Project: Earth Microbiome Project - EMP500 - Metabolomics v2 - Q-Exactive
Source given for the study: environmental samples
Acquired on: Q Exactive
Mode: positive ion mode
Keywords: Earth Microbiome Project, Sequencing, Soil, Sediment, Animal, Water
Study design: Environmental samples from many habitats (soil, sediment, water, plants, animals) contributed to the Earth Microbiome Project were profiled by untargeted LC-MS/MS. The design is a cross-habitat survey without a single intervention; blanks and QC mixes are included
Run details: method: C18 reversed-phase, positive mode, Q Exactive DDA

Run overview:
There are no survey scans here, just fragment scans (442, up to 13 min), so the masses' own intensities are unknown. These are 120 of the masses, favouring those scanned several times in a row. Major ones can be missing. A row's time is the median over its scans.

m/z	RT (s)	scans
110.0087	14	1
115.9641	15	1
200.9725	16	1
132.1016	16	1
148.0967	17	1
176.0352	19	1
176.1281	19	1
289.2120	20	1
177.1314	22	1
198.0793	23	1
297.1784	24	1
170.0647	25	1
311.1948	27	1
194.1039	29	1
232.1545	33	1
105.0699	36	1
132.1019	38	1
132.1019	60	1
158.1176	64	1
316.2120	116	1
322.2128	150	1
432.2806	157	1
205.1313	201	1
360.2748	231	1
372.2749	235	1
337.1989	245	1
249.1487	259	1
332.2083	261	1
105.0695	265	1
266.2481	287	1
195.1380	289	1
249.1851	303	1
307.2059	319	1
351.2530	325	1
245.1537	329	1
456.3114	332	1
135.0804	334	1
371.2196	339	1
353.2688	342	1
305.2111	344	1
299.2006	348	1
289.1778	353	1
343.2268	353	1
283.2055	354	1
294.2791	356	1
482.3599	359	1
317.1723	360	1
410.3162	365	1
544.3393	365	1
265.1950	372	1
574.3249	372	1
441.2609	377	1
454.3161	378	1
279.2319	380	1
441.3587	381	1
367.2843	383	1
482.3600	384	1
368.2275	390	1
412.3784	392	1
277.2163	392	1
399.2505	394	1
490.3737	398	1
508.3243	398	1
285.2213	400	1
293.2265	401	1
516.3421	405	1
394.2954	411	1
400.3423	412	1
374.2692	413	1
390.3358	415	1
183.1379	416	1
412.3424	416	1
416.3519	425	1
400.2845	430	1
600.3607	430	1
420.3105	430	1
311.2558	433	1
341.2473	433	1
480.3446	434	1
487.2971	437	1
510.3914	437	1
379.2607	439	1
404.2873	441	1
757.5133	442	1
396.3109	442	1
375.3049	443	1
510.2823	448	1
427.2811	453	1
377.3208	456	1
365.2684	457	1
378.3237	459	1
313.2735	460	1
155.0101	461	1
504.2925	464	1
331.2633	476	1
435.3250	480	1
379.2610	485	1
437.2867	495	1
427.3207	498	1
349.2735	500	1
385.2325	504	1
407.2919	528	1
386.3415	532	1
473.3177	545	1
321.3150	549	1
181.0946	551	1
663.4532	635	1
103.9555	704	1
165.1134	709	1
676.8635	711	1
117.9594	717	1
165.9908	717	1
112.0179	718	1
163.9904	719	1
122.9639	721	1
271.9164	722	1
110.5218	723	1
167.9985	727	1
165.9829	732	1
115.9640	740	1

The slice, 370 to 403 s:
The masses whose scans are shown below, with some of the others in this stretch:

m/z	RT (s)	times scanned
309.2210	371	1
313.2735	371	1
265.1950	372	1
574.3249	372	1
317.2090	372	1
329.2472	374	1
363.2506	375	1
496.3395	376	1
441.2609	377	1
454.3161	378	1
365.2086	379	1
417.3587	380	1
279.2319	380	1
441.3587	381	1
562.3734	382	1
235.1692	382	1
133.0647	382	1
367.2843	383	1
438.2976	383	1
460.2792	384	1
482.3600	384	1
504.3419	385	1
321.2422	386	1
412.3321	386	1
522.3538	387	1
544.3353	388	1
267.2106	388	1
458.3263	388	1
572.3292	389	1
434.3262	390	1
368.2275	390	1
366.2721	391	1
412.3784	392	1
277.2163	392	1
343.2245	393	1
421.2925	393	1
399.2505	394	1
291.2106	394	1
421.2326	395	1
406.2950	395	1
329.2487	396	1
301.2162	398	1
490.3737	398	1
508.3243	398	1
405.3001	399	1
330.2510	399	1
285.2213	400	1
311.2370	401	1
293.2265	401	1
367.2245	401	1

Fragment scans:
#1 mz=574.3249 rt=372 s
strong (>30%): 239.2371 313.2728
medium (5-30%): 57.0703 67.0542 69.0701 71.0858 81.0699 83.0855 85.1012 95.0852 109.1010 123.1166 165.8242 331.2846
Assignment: Tentatively the lipid SQMG 16:0 (C25H48O11S, [M+NH4]+). Estimated probability 0.68.

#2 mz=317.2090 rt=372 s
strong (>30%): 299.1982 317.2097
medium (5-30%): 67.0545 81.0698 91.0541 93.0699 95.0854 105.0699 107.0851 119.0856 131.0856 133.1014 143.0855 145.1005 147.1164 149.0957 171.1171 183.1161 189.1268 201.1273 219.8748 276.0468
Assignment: Neutral losses: H2O to 299.1982. Best ion formula, uncertain: C18H30NaO3+. Estimated probability 0.54.

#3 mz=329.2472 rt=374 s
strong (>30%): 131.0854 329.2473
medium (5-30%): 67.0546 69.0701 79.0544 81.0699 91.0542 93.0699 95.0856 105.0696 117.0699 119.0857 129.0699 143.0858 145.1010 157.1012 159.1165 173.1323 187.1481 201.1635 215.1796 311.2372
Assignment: Neutral losses: H2O to 311.2372. Likely the lipid FA 22:5;O (C22H34O3, [M+H-H2O]+). Estimated probability 0.83.

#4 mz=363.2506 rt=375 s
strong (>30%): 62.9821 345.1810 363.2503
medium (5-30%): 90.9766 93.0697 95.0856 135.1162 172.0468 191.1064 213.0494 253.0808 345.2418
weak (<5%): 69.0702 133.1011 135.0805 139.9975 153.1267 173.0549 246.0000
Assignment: Best ion formula, uncertain: C20H36NaO4+. This scan alone may not settle the call.

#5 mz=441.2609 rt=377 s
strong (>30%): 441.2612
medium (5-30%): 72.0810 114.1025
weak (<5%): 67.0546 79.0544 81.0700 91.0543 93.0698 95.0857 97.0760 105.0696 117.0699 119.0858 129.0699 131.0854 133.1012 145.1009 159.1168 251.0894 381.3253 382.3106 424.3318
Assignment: Best ion formula, uncertain: C20H42O8P+. The call may need more than this one scan.

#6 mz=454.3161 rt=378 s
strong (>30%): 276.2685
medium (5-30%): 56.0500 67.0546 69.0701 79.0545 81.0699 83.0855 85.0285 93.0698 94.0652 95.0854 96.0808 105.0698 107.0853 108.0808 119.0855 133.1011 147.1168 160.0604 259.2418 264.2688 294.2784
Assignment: Best ion formula, uncertain: C25H44NO6+. Estimated probability 0.55.

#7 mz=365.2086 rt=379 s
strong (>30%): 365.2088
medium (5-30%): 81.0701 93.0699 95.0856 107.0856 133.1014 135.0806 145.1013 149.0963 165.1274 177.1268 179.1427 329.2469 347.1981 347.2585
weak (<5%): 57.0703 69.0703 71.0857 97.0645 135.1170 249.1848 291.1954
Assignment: Neutral losses: H2O to 347.1981. Best ion formula, uncertain: C22H30NaO3+. This scan alone may not settle the call. Estimated probability 0.84.
Ranked candidates for C22H30O3 [M+Na]+:
siccanin, Cc1cc(O)c2c(c1)OC1(C)CCC3C(C)(C)CCCC34COC2C14: 21%
not listed: 79%

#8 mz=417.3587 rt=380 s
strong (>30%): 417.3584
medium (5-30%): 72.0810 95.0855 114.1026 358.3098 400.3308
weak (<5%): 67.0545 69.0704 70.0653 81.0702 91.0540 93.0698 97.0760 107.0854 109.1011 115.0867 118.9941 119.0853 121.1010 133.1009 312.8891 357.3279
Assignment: Ion C25H45N4O+, likely [M+H]+ of C25H44N4O; structure open. Estimated probability 0.91.

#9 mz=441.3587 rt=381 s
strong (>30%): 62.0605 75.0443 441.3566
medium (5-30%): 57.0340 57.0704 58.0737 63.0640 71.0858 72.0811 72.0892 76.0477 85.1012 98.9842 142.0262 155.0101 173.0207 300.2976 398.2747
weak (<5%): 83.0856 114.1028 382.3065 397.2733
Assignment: Ion C27H45N4O+, likely [M+H]+ of C27H44N4O; structure open. This scan alone may not settle the call. Estimated probability 0.84.

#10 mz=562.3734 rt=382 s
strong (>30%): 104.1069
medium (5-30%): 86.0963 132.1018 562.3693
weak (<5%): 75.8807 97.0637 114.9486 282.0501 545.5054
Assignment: [M+H]+ of C32H51NO7; a weak lead is LDGCC 22:6, CCC=CCC=CCC=CCC=CCC=CCC=CCCC(=O)OCC(O)COC(OCC[N+](C)(C)C)C(=O)[O-] or something close to it. Estimated probability 0.66.

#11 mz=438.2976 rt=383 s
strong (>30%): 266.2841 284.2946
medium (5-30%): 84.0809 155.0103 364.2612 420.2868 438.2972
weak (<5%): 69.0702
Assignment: Lipid LPE O-16:1 (C21H44NO6P, [M+H]+), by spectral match. Compound class: ether lysophosphatidylethanolamine.

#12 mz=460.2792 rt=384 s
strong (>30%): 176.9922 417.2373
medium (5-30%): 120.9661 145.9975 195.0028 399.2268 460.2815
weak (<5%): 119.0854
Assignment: Comes out with scan 11, and together they fit one molecule, C21H44NO6P, as [M+H]+ there and [M+Na]+ here. Tentatively the lipid LPE O-16:1 (C21H44NO6P, [M+Na]+). Estimated probability 0.54.

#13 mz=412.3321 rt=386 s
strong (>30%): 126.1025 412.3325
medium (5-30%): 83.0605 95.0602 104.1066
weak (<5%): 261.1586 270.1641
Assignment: Formula only (level 4): C26H41N3O, [M+H]+.

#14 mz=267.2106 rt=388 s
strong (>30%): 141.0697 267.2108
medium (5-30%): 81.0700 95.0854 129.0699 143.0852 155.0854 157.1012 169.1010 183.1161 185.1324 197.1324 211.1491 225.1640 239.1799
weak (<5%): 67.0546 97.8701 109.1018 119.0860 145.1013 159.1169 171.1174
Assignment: The ion is C20H27+. Estimated probability 0.98.

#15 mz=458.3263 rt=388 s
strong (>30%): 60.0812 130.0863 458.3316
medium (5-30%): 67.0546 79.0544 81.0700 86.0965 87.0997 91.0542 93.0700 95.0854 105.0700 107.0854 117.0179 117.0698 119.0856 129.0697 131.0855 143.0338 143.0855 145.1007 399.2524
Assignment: The ion is C28H44NO4+. Estimated probability 1.00.

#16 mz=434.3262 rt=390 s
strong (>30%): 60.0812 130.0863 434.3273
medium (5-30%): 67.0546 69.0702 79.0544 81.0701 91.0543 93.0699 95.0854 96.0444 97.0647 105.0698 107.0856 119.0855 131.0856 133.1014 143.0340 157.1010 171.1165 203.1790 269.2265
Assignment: Ion C26H44NO4+, likely [M]+ of C26H44NO4; structure open. Estimated probability 0.84.
Ranked candidates for C26H44NO4 [M]+:
CCCCCC=CCC=CCC=CCC=CCCCC(=O)OC(C[N+](C)(C)C)C(=O)O (in silico): 23%
not listed: 77%

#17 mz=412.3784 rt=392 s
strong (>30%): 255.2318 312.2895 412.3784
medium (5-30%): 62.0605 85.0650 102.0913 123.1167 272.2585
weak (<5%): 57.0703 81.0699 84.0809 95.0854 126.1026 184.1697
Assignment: Ion C25H50NO3+, likely [M+H]+ of C25H49NO3; structure open. Estimated probability 0.90. Class: Fatty Acyls.
Ranked candidates for C25H49NO3 [M+H]+:
CCCCCCCCCCCCCC(=O)OCCN1C(C)(C)CC(O)CC1(C)C (in silico): 18%
not listed: 82%

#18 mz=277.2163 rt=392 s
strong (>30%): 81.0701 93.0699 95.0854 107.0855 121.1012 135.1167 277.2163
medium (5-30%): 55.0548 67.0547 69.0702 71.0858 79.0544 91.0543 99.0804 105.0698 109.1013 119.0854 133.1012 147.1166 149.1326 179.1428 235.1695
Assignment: The ion is C18H29O2+. Estimated probability 1.00.

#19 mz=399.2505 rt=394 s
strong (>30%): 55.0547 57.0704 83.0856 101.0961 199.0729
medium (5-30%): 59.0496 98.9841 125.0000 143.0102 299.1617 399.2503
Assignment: Tri(butoxyethyl)phosphate, CCCCOCCOP(=O)(OCCOCCCC)OCCOCCCC; C18H39O7P, [M+H]+. No standard was run. Estimated probability 0.97. Class: Organic phosphoric acids and derivatives.
Ranked candidates for C18H39O7P [M+H]+:
Tri(butoxyethyl)phosphate, CCCCOCCOP(=O)(OCCOCCCC)OCCOCCCC: 97%
not listed: 3%

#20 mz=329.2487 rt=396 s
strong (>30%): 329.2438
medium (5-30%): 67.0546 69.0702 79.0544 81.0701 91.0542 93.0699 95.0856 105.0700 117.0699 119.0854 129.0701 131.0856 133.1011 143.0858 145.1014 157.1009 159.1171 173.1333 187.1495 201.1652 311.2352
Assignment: Level 3: C22H32O2 | [M+H]+ | FA 22:6 or isomer. Double-bond position and branching are not determined. Compound class: fatty acid.

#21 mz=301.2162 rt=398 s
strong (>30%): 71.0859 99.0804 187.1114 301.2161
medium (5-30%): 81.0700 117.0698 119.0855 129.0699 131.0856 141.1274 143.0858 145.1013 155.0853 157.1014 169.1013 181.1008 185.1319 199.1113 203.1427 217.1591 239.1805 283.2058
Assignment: The ion is C20H29O2+. Estimated probability 0.99.

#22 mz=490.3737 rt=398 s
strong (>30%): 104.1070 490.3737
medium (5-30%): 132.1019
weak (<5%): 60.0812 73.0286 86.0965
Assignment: The ion is C26H52NO7+. Estimated probability 0.99.

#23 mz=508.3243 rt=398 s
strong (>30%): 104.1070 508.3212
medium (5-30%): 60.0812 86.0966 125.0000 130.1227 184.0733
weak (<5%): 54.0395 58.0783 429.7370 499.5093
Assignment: Fragments with one fitting formula: 130.1227 C7H16NO+, 104.1070 C5H14NO+, 86.0966 C5H12N+, 60.0812 C3H10N+. Often a marker: 104.1070 (choline); isomers are possible. Tentative formulas, best first: C26H47NNaO7+, score 0.45. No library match.

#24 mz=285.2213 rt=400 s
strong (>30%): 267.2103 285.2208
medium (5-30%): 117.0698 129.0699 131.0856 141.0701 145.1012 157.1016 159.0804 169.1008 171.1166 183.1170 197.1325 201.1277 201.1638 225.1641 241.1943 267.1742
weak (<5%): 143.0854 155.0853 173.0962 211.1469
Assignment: Best ion formula, uncertain: C20H29O+. Estimated probability 0.82.

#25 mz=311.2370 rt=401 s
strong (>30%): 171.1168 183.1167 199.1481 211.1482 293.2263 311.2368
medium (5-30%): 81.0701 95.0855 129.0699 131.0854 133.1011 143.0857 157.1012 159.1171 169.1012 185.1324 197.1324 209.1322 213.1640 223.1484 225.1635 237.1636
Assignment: Comes out with scan 20, and together they fit one molecule, C22H32O2, as [M+H]+ there and [M+H-H2O]+ here. Neutral losses: H2O to 293.2263. Tentatively the lipid FA 22:6 (C22H32O2, [M+H-H2O]+). Estimated probability 0.61.

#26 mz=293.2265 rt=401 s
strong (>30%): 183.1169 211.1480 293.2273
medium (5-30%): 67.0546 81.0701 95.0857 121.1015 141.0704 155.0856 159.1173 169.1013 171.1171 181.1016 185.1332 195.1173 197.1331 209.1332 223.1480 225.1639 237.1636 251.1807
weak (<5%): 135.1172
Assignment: The ion is C22H29+. This ion alone may not settle the call. Estimated probability 0.95.

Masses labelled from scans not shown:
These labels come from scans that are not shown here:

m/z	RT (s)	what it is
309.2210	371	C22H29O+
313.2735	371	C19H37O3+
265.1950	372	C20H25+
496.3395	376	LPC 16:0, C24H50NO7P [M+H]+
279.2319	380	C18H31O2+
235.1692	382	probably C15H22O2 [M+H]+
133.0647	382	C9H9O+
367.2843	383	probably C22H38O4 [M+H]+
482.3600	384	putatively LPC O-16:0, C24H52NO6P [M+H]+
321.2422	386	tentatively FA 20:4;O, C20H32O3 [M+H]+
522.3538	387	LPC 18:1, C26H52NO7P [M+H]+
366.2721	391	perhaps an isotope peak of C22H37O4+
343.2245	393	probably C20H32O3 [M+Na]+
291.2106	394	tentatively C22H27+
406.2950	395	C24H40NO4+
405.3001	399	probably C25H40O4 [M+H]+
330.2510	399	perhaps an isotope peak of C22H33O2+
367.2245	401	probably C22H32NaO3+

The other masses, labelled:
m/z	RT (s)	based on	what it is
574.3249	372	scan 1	tentatively SQMG 16:0, C25H48O11S [M+NH4]+
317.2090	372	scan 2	tentatively C18H30NaO3+
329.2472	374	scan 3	likely FA 22:5;O, C22H34O3 [M+H-H2O]+
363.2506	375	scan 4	tentatively C20H36NaO4+
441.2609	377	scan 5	tentatively C20H42O8P+
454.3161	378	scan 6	tentatively C25H44NO6+
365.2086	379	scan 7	tentatively C22H30NaO3+
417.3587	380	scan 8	probably C25H44N4O [M+H]+
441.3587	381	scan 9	probably C27H44N4O [M+H]+
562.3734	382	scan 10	tentatively LDGCC 22:6 or an isomer, C32H51NO7 [M+H]+
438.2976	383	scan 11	putatively LPE O-16:1, C21H44NO6P [M+H]+
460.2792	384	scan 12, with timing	probably [M+Na]+ of the molecule that gives 438.2976 (putatively LPE O-16:1)
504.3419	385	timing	probably [M+Na]+ of the molecule that gives 482.3600 (putatively LPC O-16:0)
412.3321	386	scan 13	probably C26H41N3O [M+H]+
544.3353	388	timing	probably [M+Na]+ of the molecule that gives 522.3538 (LPC 18:1)
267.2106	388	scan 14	C20H27+
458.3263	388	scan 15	C28H44NO4+
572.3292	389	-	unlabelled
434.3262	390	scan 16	probably C26H44NO4 [M]+
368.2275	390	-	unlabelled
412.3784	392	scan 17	probably C25H49NO3 [M+H]+
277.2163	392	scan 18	C18H29O2+
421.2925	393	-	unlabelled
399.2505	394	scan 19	Tri(butoxyethyl)phosphate, C18H39O7P [M+H]+, usually a lab contaminant
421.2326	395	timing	probably [M+Na]+ of the molecule that gives 399.2505 (Tri(butoxyethyl)phosphate), usually a lab contaminant
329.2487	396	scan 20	tentatively FA 22:6 or an isomer, C22H32O2 [M+H]+
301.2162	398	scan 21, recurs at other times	C20H29O2+ (perhaps background, or a peak's tail)
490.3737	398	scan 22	C26H52NO7+
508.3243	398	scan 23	unlabelled
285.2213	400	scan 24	tentatively C20H29O+
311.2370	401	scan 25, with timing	probably [M+H-H2O]+ of the molecule that gives 329.2487 (tentatively FA 22:6 or an isomer)
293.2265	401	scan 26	probably C22H29+

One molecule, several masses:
- At 383 s, 2 masses probably come from one molecule, putatively LPE O-16:1 (C21H44NO6P): 438.2976 [M+H]+ and 460.2792 [M+Na]+.
- At 384 s, 2 masses probably come from one molecule, putatively LPC O-16:0 (C24H52NO6P): 482.3600 [M+H]+ and 504.3419 [M+Na]+.
- At 387 s, 2 masses probably come from one molecule, LPC 18:1 (C26H52NO7P): 522.3538 [M+H]+ and 544.3353 [M+Na]+.
- At 394 s, 2 masses probably come from one molecule, Tri(butoxyethyl)phosphate (C18H39O7P), usually a lab contaminant: 399.2505 [M+H]+ and 421.2326 [M+Na]+.
- At 396 s, 2 masses probably come from one molecule, tentatively FA 22:6 or an isomer (C22H32O2): 329.2487 [M+H]+ and 311.2370 [M+H-H2O]+.